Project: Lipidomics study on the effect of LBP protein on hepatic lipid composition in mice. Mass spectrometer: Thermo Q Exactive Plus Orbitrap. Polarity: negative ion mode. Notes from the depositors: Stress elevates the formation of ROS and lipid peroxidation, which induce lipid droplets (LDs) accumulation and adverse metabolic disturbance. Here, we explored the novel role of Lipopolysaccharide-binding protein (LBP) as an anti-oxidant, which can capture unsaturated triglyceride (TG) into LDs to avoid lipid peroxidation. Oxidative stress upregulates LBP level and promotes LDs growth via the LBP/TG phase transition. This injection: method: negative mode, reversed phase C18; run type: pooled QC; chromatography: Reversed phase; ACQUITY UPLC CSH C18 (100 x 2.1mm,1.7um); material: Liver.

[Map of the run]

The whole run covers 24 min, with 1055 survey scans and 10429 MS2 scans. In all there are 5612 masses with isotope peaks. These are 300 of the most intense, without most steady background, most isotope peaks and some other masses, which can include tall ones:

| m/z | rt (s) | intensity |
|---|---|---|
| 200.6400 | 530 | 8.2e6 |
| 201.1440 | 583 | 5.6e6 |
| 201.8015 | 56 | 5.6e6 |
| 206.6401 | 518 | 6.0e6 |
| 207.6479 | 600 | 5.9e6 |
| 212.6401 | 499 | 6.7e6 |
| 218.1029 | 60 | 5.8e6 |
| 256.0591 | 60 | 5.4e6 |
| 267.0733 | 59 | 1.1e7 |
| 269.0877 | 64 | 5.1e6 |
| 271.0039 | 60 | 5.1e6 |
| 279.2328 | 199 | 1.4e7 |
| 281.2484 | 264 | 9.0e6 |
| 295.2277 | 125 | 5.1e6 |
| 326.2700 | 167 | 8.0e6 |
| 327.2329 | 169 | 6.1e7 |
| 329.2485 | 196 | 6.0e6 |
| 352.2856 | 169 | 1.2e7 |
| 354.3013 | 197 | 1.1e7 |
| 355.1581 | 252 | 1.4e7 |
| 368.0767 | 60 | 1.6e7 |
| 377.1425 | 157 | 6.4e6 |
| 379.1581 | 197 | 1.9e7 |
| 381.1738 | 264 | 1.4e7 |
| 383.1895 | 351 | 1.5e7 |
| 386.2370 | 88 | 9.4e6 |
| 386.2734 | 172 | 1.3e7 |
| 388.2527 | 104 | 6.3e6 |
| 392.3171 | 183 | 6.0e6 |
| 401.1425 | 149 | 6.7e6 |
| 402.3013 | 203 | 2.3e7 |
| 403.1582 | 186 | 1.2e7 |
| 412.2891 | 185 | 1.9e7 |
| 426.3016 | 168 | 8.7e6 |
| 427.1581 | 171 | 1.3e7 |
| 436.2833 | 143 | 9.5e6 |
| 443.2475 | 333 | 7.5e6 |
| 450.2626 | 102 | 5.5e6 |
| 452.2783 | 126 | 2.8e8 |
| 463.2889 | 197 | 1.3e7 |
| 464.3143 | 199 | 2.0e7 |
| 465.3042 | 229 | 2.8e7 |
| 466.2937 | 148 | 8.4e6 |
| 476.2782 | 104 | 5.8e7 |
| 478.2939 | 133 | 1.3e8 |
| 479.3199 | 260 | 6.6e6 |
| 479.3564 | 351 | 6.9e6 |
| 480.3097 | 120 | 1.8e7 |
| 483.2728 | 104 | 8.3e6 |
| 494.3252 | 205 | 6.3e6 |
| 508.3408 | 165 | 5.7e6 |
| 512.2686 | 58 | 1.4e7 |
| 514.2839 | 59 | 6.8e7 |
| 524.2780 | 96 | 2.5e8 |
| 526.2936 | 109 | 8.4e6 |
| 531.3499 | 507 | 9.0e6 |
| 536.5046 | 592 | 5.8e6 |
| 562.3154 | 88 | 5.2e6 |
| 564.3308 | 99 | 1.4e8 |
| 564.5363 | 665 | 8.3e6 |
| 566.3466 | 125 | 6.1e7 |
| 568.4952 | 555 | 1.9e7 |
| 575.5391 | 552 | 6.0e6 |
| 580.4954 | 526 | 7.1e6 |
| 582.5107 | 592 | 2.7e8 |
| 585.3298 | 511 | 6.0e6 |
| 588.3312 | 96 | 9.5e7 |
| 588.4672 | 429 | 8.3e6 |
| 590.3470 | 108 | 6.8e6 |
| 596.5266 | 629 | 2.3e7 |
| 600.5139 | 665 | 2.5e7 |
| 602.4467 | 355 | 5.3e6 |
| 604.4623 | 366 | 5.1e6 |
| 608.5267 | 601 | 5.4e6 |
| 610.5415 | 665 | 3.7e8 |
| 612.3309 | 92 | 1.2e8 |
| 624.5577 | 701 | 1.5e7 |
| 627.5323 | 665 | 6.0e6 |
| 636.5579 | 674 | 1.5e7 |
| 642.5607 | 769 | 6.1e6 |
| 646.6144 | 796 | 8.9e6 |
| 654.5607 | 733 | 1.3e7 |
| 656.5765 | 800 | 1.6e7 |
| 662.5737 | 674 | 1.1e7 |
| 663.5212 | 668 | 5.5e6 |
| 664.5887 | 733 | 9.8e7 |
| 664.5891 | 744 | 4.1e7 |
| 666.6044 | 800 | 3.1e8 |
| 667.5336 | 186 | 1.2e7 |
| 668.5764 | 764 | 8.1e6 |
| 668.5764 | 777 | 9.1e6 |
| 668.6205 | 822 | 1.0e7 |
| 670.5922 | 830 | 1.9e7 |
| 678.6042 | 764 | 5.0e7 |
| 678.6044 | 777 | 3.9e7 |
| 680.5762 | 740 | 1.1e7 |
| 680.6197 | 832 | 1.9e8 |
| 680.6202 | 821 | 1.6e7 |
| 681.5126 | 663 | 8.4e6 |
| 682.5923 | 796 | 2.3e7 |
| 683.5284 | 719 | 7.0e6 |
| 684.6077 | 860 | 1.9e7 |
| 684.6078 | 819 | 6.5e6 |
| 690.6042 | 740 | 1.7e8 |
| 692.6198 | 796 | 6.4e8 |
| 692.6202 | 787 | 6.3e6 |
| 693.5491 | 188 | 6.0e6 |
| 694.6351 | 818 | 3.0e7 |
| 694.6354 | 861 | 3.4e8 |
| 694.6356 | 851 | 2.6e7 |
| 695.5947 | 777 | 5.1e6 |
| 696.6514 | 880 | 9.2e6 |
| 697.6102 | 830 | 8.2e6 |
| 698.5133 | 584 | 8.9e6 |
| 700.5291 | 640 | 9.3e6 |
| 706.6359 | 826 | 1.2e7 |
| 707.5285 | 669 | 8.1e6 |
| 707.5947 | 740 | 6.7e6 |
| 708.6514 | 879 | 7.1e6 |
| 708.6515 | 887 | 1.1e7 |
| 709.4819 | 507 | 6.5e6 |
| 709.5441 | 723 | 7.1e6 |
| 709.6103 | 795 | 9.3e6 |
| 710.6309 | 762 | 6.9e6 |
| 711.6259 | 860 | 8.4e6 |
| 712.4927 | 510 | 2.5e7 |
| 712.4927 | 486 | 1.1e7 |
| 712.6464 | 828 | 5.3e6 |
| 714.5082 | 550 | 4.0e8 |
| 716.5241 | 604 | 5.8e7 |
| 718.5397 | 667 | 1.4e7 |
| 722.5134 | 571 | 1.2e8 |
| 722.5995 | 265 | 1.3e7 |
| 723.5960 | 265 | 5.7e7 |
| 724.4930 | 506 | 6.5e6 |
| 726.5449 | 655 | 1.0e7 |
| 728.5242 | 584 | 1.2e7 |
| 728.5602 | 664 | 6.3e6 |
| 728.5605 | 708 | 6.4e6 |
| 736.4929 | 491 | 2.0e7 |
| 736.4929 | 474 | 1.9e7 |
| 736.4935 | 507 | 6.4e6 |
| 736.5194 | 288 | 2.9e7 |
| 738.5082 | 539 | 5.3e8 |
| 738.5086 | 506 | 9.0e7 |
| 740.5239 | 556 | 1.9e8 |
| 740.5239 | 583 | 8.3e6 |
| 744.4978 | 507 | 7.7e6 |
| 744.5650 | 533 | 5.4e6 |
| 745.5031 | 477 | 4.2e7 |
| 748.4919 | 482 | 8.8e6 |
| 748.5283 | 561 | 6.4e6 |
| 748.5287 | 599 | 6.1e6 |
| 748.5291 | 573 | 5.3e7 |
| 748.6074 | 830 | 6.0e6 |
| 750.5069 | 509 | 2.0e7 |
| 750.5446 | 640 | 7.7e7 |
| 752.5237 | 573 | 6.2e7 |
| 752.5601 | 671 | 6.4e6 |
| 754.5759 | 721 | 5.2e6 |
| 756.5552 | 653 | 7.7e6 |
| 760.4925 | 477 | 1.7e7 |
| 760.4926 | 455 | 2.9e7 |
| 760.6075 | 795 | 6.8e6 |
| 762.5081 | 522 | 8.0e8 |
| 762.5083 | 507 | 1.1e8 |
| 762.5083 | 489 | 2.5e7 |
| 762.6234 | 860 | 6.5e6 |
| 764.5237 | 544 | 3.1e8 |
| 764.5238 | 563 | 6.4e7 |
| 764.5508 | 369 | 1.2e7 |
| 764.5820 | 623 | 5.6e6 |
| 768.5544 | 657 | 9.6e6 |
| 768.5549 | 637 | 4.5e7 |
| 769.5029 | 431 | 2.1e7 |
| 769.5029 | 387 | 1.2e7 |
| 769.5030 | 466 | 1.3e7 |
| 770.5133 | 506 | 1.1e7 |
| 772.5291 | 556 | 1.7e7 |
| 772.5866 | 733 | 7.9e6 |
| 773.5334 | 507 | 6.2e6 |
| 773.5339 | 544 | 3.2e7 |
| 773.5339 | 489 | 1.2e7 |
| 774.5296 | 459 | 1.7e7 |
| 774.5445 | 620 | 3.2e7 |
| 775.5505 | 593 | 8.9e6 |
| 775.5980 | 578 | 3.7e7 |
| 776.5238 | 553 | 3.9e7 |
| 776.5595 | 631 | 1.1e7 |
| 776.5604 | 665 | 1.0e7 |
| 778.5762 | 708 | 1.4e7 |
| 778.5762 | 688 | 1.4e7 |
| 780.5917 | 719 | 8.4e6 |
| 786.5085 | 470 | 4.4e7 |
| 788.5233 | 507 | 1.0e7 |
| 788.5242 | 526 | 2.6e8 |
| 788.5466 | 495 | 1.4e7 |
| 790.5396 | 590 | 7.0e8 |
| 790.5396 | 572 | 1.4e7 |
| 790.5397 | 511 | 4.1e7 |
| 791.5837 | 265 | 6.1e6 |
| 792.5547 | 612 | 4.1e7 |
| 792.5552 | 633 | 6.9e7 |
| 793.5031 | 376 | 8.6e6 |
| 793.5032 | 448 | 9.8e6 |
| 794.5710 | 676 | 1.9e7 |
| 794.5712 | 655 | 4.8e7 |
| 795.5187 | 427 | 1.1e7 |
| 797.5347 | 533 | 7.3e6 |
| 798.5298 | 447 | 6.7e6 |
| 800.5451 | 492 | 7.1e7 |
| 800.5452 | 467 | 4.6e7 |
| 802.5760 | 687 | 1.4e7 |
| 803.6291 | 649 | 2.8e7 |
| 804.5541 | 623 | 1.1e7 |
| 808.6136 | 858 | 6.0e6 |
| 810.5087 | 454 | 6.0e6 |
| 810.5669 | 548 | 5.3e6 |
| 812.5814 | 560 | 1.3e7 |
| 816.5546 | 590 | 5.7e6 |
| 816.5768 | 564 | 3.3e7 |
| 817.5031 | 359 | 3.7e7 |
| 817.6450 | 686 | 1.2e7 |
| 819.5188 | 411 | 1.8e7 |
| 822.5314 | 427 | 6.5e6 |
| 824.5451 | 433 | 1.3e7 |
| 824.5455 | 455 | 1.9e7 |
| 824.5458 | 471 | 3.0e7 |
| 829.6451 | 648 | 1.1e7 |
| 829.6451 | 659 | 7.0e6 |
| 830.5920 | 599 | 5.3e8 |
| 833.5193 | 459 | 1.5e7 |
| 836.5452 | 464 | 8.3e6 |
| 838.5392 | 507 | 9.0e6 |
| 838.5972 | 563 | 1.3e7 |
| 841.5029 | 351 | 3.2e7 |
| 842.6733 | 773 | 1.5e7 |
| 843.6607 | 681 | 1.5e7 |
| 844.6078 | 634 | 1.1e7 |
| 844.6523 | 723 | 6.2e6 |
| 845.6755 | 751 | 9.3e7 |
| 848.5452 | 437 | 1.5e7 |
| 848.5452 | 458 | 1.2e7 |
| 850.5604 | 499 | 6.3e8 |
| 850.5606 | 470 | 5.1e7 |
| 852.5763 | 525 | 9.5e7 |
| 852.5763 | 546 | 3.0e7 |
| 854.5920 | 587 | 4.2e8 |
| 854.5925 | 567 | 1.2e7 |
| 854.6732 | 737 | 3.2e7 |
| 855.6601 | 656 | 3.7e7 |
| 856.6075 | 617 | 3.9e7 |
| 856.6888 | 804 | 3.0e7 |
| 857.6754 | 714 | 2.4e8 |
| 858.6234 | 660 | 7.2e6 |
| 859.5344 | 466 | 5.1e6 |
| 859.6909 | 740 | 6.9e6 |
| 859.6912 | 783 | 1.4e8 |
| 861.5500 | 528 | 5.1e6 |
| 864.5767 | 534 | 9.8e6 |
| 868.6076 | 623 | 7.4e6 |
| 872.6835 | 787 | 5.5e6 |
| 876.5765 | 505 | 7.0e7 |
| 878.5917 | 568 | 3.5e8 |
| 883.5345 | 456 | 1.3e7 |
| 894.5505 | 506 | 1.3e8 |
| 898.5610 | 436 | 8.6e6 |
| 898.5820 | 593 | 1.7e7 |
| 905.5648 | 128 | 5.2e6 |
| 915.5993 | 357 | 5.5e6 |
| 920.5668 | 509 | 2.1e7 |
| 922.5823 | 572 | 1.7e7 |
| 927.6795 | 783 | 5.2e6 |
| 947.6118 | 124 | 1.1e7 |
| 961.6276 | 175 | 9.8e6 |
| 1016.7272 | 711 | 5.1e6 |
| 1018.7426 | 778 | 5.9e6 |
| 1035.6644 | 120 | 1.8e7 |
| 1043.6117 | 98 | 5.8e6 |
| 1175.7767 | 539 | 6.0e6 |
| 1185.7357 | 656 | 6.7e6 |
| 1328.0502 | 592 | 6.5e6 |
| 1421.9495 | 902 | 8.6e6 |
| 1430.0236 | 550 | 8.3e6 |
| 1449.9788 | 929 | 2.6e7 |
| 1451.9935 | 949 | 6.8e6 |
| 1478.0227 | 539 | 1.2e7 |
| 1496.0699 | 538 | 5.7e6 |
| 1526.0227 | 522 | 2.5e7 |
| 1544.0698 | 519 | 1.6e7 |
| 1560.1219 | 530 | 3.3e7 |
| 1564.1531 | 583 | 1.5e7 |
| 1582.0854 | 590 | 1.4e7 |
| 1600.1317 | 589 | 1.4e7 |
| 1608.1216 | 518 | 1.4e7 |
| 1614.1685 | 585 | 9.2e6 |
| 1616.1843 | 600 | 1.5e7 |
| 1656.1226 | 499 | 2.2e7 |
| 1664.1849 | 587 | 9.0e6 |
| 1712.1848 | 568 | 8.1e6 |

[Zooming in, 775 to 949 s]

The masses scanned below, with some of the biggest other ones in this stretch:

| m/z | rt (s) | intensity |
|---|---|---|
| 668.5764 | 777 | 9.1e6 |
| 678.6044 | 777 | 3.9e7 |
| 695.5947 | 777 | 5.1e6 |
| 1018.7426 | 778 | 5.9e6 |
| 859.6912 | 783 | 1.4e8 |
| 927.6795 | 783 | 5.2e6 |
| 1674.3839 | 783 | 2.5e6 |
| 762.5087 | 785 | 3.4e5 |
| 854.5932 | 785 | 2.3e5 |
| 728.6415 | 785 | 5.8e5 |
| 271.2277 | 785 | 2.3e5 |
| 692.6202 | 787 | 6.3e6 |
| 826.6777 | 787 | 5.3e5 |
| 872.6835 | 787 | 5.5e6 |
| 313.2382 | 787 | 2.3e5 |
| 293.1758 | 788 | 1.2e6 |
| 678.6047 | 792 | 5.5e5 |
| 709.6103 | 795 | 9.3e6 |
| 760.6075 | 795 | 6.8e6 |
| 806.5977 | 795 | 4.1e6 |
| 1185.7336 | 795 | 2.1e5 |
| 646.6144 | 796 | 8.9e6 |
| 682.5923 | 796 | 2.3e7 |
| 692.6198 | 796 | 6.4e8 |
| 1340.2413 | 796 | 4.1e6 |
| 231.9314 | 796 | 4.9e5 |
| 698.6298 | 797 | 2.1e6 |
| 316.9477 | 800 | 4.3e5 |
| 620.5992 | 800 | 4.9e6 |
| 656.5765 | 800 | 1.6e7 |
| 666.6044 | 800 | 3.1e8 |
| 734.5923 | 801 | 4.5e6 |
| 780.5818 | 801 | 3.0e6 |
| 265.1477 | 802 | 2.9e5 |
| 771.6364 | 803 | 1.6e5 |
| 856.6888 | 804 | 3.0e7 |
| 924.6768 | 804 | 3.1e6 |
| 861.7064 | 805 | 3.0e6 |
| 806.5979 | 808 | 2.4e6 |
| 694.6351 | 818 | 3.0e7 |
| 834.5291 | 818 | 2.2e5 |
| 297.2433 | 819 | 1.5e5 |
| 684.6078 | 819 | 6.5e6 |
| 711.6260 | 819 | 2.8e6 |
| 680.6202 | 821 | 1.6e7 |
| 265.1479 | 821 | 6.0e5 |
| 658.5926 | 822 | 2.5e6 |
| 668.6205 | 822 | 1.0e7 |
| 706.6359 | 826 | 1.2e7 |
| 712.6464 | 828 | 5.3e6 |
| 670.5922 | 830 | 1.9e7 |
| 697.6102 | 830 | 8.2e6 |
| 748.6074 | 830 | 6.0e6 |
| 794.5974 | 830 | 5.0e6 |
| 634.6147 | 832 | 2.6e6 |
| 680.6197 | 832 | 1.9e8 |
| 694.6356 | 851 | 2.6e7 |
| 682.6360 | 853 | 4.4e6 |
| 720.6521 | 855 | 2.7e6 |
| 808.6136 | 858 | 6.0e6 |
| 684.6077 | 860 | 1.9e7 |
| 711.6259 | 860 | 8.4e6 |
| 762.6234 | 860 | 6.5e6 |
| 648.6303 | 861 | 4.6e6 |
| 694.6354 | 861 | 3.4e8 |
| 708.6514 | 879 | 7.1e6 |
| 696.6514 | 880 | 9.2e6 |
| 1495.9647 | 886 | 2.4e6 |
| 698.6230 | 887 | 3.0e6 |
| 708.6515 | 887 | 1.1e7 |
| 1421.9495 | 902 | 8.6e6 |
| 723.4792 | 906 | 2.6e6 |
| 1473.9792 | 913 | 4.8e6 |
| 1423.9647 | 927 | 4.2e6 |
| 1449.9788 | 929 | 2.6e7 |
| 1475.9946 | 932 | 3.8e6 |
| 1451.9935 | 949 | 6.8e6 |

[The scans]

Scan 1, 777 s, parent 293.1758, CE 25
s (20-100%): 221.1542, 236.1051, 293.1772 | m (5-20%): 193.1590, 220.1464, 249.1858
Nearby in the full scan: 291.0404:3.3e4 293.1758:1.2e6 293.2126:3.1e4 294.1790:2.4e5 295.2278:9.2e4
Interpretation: The ion is C17H25O4-. Estimated probability 1.00.
Assigned peaks: 193.1590 C13H21O- | 220.1464 C14H20O2-• | 221.1542 C14H21O2- (C3H4O2 lost) | 236.1051 C13H16O4-• | 249.1858 C16H25O2- (CO2 lost) | 293.1772 C17H25O4- precursor

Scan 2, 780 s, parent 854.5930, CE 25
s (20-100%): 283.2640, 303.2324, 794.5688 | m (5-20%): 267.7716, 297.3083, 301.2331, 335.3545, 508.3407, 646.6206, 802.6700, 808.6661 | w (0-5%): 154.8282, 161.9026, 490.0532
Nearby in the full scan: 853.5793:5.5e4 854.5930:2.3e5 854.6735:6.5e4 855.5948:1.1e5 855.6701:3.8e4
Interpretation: Lipid: PC 18:0_20:4 (C46H84NO8P, [M+HCOO]-).
Assigned peaks: 283.2640 C18H35O2- | 303.2324 C20H31O2- | 508.3407 C25H51NO7P- | 794.5688 C45H81NO8P- (C2H4O2 lost)

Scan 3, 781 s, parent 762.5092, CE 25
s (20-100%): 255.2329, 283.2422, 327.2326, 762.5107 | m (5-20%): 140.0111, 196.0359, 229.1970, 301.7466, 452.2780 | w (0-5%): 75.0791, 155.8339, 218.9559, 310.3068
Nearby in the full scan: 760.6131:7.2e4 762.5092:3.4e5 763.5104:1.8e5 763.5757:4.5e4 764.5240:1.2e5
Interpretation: [M-H]- of PE 16:0_22:6, C43H74NO8P (rule-based lipid annotation). Chain lengths come from the fragments; sn-positions and double-bond positions are open.
Assigned peaks: 140.0111 C2H7NO4P- | 229.1970 C17H25- | 255.2329 C16H31O2- | 283.2422 C21H31- | 327.2326 C22H31O2- | 452.2780 C21H43NO7P- | 762.5107 C43H73NO8P- precursor

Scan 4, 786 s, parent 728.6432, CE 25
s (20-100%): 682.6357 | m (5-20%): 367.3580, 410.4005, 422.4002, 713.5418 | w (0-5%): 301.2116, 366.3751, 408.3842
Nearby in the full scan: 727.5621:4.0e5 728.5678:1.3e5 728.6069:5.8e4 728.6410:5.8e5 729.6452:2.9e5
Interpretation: The ion is C43H86NO7-. Estimated probability 0.98. Class: Sphingolipids.
Assigned peaks: 367.3580 C24H47O2- | 408.3842 C26H50NO2- | 410.4005 C26H52NO2- | 422.4002 C27H52NO2- | 682.6357 C42H84NO5- (CH2O2 lost)

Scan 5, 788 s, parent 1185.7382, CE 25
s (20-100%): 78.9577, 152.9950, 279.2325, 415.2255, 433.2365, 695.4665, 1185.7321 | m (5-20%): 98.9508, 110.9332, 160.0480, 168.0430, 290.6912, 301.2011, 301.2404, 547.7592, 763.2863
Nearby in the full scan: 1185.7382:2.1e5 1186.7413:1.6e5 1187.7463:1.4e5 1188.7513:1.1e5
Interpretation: Likely formula C63H112O16P2 ([M-H]-, ion C63H111O16P2-). Estimated probability 0.73.
Assigned peaks: 152.9950 C3H6O5P- | 279.2325 C18H31O2- | 301.2011 C16H29O5- | 415.2255 C21H36O6P- | 433.2365 C21H38O7P- | 695.4665 C39H68O8P- | 763.2863 C34H53O15P2- | 1185.7321 C63H111O16P2- precursor
Possible structures for C63H112O16P2 [M-H]- (probability): CCCCCC=CCC=CCCCCCCCC(=O)OCC(O)COP(=O)(O)OCC(O)COP(=O)(O)OCC(COC(=O)CCCCCCCC=CCC=CCCCCC)OC(=O)CCCCCCCC=CCC=CCCCCC 0.43 | 1,2,2'-trilinoleoyl-,1'-monolysocardiolipin, CCCCCC=CCC=CCCCCCCCC(=O)OCC(COP(=O)(O)OCC(O)COP(=O)(O)OCC(CO)OC(=O)CCCCCCCC=CCC=CCCCCC)OC(=O)CCCCCCCC=CCC=CCCCCC 0.15 | none of these 0.42

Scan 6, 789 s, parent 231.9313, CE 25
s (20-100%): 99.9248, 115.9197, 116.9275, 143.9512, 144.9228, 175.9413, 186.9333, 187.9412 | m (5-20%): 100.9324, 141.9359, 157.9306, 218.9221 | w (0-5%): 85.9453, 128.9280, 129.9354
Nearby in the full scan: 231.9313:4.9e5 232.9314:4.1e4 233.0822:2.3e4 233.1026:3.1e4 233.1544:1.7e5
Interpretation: Likely inorganic or metal-containing ion. Estimated probability 0.80.

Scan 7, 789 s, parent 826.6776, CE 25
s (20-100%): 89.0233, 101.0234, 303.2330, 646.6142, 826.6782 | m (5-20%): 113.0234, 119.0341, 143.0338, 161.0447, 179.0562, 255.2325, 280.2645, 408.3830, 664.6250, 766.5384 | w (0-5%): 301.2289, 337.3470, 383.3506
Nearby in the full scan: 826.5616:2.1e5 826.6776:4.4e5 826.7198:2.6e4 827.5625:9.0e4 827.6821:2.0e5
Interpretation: Likely formula C48H93NO9 ([M-H]-, ion C48H92NO9-). Estimated probability 0.98.
Assigned peaks: 101.0234 C4H5O3- | 113.0234 C5H5O3- | 119.0341 C4H7O4- | 161.0447 C6H9O5- | 179.0562 C6H11O6- | 255.2325 C16H31O2- | 280.2645 C18H34NO- | 303.2330 C20H31O2- | 337.3470 C23H45O- | 646.6142 C42H80NO3- | 664.6250 C42H82NO4- | 826.6782 C48H92NO9- precursor

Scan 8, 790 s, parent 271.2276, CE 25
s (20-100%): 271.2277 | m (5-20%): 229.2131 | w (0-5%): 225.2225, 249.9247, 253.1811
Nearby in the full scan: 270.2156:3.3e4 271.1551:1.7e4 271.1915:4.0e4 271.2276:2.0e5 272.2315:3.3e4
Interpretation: The ion is C16H31O3-. A better scan would help confirm this.

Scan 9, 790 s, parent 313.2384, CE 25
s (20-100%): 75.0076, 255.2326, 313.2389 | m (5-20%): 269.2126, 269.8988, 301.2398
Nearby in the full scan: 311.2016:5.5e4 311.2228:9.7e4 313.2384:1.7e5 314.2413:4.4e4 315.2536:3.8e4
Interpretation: Likely formula C18H34O4 ([M-H]-, ion C18H33O4-).

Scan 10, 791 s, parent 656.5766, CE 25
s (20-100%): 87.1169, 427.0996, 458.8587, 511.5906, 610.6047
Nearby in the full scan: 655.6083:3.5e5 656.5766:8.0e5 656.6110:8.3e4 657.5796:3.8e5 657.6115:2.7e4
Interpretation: Likely inorganic or metal-containing ion. Estimated probability 0.65.

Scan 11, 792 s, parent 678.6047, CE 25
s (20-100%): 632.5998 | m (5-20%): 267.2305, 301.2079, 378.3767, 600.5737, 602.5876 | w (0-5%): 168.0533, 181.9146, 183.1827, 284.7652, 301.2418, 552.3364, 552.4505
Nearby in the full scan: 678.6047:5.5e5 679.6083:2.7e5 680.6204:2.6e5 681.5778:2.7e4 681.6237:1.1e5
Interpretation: The ion is C42H80NO5-. A better scan would help confirm this. Estimated probability 0.98.
Assigned peaks: 600.5737 C40H74NO2- (C2H6O3 lost) | 602.5876 C40H76NO2- (C2H4O3 lost) | 632.5998 C41H78NO3- (CH2O2 lost)

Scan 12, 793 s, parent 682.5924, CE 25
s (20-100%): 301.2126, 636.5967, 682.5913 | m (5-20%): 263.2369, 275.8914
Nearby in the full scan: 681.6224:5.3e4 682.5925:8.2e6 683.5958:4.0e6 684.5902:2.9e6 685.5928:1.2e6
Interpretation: Likely inorganic or metal-containing ion. Estimated probability 0.65.

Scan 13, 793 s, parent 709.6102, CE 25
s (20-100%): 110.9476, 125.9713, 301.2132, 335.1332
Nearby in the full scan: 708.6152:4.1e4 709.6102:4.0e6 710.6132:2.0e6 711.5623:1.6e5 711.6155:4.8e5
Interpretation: Tentative composition C42H81N2O6-.

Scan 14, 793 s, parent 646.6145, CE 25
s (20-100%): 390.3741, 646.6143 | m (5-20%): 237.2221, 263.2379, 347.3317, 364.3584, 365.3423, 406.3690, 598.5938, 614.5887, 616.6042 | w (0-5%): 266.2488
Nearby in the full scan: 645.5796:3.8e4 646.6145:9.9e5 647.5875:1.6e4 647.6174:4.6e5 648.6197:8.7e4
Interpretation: The ion is C42H80NO3-. Estimated probability 1.00.
Assigned peaks: 237.2221 C16H29O- | 263.2379 C18H31O- | 266.2488 C17H32NO- | 347.3317 C24H43O- | 364.3584 C24H46NO- | 365.3423 C24H45O2- | 390.3741 C26H48NO- | 406.3690 C26H48NO2- | 598.5938 C41H76NO- (CH4O2 lost) | 614.5887 C41H76NO2- (CH4O lost) | 616.6042 C41H78NO2- (CH2O lost) | 646.6143 C42H80NO3- precursor

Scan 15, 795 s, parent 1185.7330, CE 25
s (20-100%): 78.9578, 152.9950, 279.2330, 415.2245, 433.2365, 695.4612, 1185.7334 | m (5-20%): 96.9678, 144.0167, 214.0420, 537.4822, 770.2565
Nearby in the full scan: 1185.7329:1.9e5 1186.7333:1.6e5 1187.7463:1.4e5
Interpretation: Likely formula C63H112O16P2 ([M-H]-, ion C63H111O16P2-). Estimated probability 0.74.
Assigned peaks: 152.9950 C3H6O5P- | 279.2330 C18H31O2- | 415.2245 C21H36O6P- | 433.2365 C21H38O7P- | 695.4612 C32H73O11P2- | 1185.7334 C63H111O16P2- precursor
Possible structures for C63H112O16P2 [M-H]- (probability): CCCCCC=CCC=CCCCCCCCC(=O)OCC(O)COP(=O)(O)OCC(O)COP(=O)(O)OCC(COC(=O)CCCCCCCC=CCC=CCCCCC)OC(=O)CCCCCCCC=CCC=CCCCCC 0.43 | 1,2,2'-trilinoleoyl-,1'-monolysocardiolipin, CCCCCC=CCC=CCCCCCCCC(=O)OCC(COP(=O)(O)OCC(O)COP(=O)(O)OCC(CO)OC(=O)CCCCCCCC=CCC=CCCCCC)OC(=O)CCCCCCCC=CCC=CCCCCC 0.15 | none of these 0.42

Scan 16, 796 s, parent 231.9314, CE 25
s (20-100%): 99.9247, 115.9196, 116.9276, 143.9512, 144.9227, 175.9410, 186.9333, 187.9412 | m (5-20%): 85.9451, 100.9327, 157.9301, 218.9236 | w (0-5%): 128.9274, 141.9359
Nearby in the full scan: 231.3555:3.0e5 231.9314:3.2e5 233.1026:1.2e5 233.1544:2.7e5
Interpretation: Likely inorganic or metal-containing ion. Estimated probability 0.80.

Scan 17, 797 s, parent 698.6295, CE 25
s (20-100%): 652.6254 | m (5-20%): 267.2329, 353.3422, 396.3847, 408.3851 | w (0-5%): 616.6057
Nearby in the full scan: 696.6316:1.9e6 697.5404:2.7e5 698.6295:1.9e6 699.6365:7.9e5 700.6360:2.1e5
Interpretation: The ion is C42H84NO6-. Estimated probability 1.00.
Assigned peaks: 267.2329 C17H31O2- | 353.3422 C23H45O2- | 396.3847 C25H50NO2- | 408.3851 C26H50NO2- | 652.6254 C41H82NO4- (CH2O2 lost)

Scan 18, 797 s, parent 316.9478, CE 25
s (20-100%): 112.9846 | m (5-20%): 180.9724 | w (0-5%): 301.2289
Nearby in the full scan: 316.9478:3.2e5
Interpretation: Likely inorganic or metal-containing ion. Estimated probability 0.65.

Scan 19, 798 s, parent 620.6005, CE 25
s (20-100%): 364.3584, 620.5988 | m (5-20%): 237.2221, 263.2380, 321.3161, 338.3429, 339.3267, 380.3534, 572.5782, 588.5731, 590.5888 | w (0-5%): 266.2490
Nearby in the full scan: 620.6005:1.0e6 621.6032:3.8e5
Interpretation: Level 3: C40H79NO3 | [M-H]- | Cer 40:1;O2 or isomer.
Assigned peaks: 237.2221 C16H29O- | 263.2380 C18H31O- | 321.3161 C22H41O- | 338.3429 C22H44NO- | 339.3267 C22H43O2- | 364.3584 C24H46NO- | 380.3534 C24H46NO2- | 572.5782 C39H74NO- (CH4O2 lost) | 588.5731 C39H74NO2- (CH4O lost) | 590.5888 C39H76NO2- (CH2O lost) | 620.5988 C40H78NO3- precursor

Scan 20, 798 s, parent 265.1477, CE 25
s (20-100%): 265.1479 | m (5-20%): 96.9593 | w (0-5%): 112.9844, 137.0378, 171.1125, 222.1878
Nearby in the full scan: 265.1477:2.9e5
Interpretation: Tentative composition C12H25O4S-.

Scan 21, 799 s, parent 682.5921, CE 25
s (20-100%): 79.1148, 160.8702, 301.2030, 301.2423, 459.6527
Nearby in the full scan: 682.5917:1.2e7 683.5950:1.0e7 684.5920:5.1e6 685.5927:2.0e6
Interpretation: Comes out with scan 14, and together they fit one molecule, C42H81NO3, as [M-H]- there and [M+Cl]- here. So this ion is probably C42H81ClNO3-.

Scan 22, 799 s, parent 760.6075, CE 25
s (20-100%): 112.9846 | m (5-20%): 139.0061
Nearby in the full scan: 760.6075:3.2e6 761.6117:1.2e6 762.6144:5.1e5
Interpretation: Appears at about the same time as scan 14, and the two masses fit one molecule, C42H81NO3, as [M-H]- there and [M+CF3COO]- here. [M+CF3COO]- of Cer 42:2;O2, C42H81NO3. This ion alone may not settle the call. Estimated probability 0.91.
Assigned peaks: 112.9846 C2F3O2-

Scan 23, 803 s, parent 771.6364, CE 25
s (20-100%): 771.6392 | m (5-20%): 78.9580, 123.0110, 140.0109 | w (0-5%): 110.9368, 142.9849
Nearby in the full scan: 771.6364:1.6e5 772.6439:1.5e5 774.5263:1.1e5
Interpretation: Tentatively the lipid PE-Cer 42:1;O2 (C44H89N2O6P, [M-H]-). A better scan would help confirm this. Estimated probability 0.64.
Assigned peaks: 78.9580 O3P- | 140.0109 C2H7NO4P- | 771.6392 C44H88N2O6P- precursor

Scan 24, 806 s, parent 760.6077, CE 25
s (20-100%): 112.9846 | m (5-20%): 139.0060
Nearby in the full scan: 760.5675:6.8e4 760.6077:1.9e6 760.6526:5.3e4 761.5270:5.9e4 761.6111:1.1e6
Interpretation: This mass peaks at the same time as that of scan 14, and together they fit one molecule, C42H81NO3, as [M-H]- there and [M+CF3COO]- here. Tentatively the lipid Cer 42:2;O2 (C42H81NO3, [M+CF3COO]-). This ion alone may not settle the call. Estimated probability 0.59.
Assigned peaks: 112.9846 C2F3O2-

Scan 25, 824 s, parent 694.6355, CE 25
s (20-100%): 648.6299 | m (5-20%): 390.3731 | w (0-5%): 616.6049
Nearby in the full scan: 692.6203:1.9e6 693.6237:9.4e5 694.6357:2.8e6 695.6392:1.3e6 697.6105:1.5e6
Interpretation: The ion is C43H84NO5-. Estimated probability 1.00. Class: Sphingolipids.
Assigned peaks: 390.3731 C26H48NO- | 648.6299 C42H82NO3- (CH2O2 lost)

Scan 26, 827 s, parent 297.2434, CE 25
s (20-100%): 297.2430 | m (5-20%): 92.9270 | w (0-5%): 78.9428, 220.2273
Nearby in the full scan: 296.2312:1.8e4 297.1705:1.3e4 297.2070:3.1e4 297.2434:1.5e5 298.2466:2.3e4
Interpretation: Tentative composition C18H33O3-.

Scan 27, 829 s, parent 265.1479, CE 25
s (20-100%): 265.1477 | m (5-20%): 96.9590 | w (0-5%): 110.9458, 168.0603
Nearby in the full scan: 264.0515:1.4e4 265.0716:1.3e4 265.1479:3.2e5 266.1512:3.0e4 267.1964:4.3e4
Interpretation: Tentative composition C12H25O4S-.

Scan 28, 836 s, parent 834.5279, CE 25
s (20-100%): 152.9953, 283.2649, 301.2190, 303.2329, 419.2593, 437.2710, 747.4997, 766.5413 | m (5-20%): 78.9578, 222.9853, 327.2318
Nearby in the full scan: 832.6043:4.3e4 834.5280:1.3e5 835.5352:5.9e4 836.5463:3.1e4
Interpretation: Fragments are those of a phosphatidylserine. Mass fits PS 18:0_22:6, C46H78NO10P, as [M-H]-.
Assigned peaks: 152.9953 C3H6O5P- | 283.2649 C18H35O2- | 303.2329 C20H31O2- | 327.2318 C22H31O2- | 419.2593 C28H35O3-

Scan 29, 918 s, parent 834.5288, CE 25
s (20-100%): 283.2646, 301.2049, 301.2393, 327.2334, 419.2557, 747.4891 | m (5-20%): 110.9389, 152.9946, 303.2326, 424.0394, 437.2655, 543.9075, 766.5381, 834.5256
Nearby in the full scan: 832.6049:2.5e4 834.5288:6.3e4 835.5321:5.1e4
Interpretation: The ion is C46H77NO10P-. Estimated probability 1.00. Class: Glycerophospholipids.
Assigned peaks: 283.2646 C18H35O2- | 301.2049 C19H27NO2-• | 303.2326 C20H31O2- | 327.2334 C22H31O2- | 419.2557 C21H40O6P- | 834.5256 C46H77NO10P- precursor

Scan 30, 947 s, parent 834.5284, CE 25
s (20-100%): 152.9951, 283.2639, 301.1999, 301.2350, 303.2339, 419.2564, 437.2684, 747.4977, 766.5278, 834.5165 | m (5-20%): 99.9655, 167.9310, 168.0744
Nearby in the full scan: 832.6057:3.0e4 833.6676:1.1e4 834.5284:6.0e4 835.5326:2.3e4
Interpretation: The ion is C46H77NO10P-. Estimated probability 1.00.
Assigned peaks: 152.9951 C3H6O5P- | 283.2639 C18H35O2- | 419.2564 C21H40O6P- | 437.2684 C28H37O4- | 747.4977 C43H72O8P- (C3H5NO2 lost)

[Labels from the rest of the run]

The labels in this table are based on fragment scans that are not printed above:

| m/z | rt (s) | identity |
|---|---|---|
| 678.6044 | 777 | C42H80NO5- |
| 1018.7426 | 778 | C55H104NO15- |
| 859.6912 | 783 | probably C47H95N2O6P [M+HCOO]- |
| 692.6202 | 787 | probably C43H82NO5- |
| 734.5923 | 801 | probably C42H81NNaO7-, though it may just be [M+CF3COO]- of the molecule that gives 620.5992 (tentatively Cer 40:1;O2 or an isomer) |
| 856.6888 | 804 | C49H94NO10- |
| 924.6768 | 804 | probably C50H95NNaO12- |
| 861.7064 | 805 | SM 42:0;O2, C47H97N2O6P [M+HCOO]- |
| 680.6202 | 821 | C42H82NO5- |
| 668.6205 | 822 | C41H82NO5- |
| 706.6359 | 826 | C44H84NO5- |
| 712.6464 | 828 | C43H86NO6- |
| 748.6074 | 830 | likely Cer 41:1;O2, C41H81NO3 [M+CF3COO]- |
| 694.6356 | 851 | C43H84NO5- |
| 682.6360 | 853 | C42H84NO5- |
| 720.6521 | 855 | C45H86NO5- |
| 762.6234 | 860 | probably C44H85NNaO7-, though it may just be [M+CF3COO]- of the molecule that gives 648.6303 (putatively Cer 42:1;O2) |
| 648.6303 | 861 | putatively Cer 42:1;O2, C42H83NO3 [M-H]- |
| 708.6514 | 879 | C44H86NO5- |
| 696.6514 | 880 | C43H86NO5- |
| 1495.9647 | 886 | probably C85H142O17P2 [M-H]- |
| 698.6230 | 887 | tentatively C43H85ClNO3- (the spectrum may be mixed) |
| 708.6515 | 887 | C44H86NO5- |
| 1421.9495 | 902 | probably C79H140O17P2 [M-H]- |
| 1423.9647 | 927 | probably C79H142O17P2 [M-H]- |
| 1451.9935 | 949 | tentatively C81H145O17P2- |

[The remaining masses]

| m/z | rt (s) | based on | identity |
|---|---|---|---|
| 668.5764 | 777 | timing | probably [M+Cl]- of the molecule that gives 678.6044 (C41H79NO3) |
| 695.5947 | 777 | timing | probably [M+NO3]- of the molecule that gives 678.6044 (C41H79NO3) |
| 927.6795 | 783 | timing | probably [M+HCOO+HCOONa]- of the molecule that gives 859.6912 (C47H95N2O6P) |
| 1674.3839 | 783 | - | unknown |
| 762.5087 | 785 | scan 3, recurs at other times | PE 16:0_22:6, C43H74NO8P [M-H]- (perhaps background, or a peak's tail) |
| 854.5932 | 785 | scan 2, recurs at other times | PC 18:0_20:4, C46H84NO8P [M+HCOO]- (perhaps background, or a peak's tail) |
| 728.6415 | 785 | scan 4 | C43H86NO7- |
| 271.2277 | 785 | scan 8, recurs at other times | probably C16H31O3- (perhaps background, or a peak's tail) |
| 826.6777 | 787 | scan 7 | probably C48H93NO9 [M-H]- |
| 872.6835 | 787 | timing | probably [M+HCOO]- of the molecule that gives 826.6777 (C48H93NO9) |
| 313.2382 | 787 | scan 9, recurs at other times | probably C18H34O4 [M-H]- (perhaps background, or a peak's tail) |
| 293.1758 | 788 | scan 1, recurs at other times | C17H25O4- (perhaps background, or a peak's tail) |
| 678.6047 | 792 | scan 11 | probably C42H80NO5- |
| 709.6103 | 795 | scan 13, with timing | probably [M+NO3]- of the molecule that gives 760.6075 (likely Cer 42:2;O2) |
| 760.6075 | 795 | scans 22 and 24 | likely Cer 42:2;O2, C42H81NO3 [M+CF3COO]- |
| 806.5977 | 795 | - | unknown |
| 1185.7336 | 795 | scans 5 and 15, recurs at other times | probably C63H112O16P2 [M-H]- (perhaps background, or a peak's tail) |
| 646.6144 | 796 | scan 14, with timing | probably [M-H]- of the molecule that gives 760.6075 (likely Cer 42:2;O2) |
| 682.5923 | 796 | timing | probably [M+Cl]- of the molecule that gives 760.6075 (likely Cer 42:2;O2) |
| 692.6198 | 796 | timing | probably [M+HCOO]- of the molecule that gives 760.6075 (likely Cer 42:2;O2) |
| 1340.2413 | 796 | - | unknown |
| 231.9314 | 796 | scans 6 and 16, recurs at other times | probably an inorganic or metal-containing ion (perhaps background, or a peak's tail) |
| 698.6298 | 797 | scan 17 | C42H84NO6- |
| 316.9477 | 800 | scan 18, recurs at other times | probably an inorganic or metal-containing ion (perhaps background, or a peak's tail) |
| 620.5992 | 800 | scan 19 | tentatively Cer 40:1;O2 or an isomer, C40H79NO3 [M-H]- |
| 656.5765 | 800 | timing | probably [M+Cl]- of the molecule that gives 620.5992 (tentatively Cer 40:1;O2 or an isomer) |
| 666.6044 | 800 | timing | probably [M+HCOO]- of the molecule that gives 620.5992 (tentatively Cer 40:1;O2 or an isomer) |
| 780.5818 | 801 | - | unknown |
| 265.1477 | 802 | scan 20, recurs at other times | tentatively C12H25O4S- (perhaps background, or a peak's tail) |
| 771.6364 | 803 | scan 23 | tentatively PE-Cer 42:1;O2, C44H89N2O6P [M-H]- |
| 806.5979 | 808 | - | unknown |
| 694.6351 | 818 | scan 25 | C43H84NO5-, which with 684.6078 and 711.6260 fits [M+HCOO]- of C42H83NO3 |
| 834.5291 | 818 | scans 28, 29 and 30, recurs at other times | PS 18:0_22:6, C46H78NO10P [M-H]- (perhaps background, or a peak's tail) |
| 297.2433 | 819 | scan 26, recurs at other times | tentatively C18H33O3- (perhaps background, or a peak's tail) |
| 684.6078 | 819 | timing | probably [M+Cl]- of the molecule that gives 694.6351 (C42H83NO3) |
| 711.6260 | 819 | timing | probably [M+NO3]- of the molecule that gives 694.6351 (C42H83NO3) |
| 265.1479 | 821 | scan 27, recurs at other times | tentatively C12H25O4S- (perhaps background, or a peak's tail) |
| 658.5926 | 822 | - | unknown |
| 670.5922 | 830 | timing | probably [M+Cl]- of the molecule that gives 748.6074 (likely Cer 41:1;O2) |
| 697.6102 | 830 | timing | probably [M+NO3]- of the molecule that gives 748.6074 (likely Cer 41:1;O2) |
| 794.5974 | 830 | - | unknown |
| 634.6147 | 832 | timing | probably [M-H]- of the molecule that gives 748.6074 (likely Cer 41:1;O2) |
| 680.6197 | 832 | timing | probably [M+HCOO]- of the molecule that gives 748.6074 (likely Cer 41:1;O2) |
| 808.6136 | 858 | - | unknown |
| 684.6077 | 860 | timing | probably [M+Cl]- of the molecule that gives 648.6303 (putatively Cer 42:1;O2) |
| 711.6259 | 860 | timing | probably [M+NO3]- of the molecule that gives 648.6303 (putatively Cer 42:1;O2) |
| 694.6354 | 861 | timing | probably [M+HCOO]- of the molecule that gives 648.6303 (putatively Cer 42:1;O2) |
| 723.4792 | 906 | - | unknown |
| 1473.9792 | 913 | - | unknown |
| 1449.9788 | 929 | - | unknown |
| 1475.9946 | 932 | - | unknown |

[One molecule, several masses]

- At 777 s, 3 masses probably come from one molecule, C41H79NO3: 678.6044 [M+HCOO]-, 668.5764 [M+Cl]- and 695.5947 [M+NO3]-.
- At 783 s, 2 masses probably come from one molecule, C47H95N2O6P: 859.6912 [M+HCOO]- and 927.6795 [M+HCOO+HCOONa]-.
- At 787 s, 2 masses probably come from one molecule, C48H93NO9: 826.6777 [M-H]- and 872.6835 [M+HCOO]-.
- At 795 s, 5 masses probably come from one molecule, likely Cer 42:2;O2 (C42H81NO3): 760.6075 [M+CF3COO]-, 646.6144 [M-H]-, 692.6198 [M+HCOO]-, 682.5923 [M+Cl]- and 709.6103 [M+NO3]-.
- At 800 s, 3 masses probably come from one molecule, tentatively Cer 40:1;O2 or an isomer (C40H79NO3): 620.5992 [M-H]-, 666.6044 [M+HCOO]- and 656.5765 [M+Cl]-.
- At 818 s, 3 masses probably come from one molecule, C42H83NO3: 694.6351 [M+HCOO]-, 684.6078 [M+Cl]- and 711.6260 [M+NO3]-.
- At 830 s, 5 masses probably come from one molecule, likely Cer 41:1;O2 (C41H81NO3): 748.6074 [M+CF3COO]-, 634.6147 [M-H]-, 680.6197 [M+HCOO]-, 670.5922 [M+Cl]- and 697.6102 [M+NO3]-.
- At 861 s, 4 masses probably come from one molecule, putatively Cer 42:1;O2 (C42H83NO3): 648.6303 [M-H]-, 694.6354 [M+HCOO]-, 684.6077 [M+Cl]- and 711.6259 [M+NO3]-.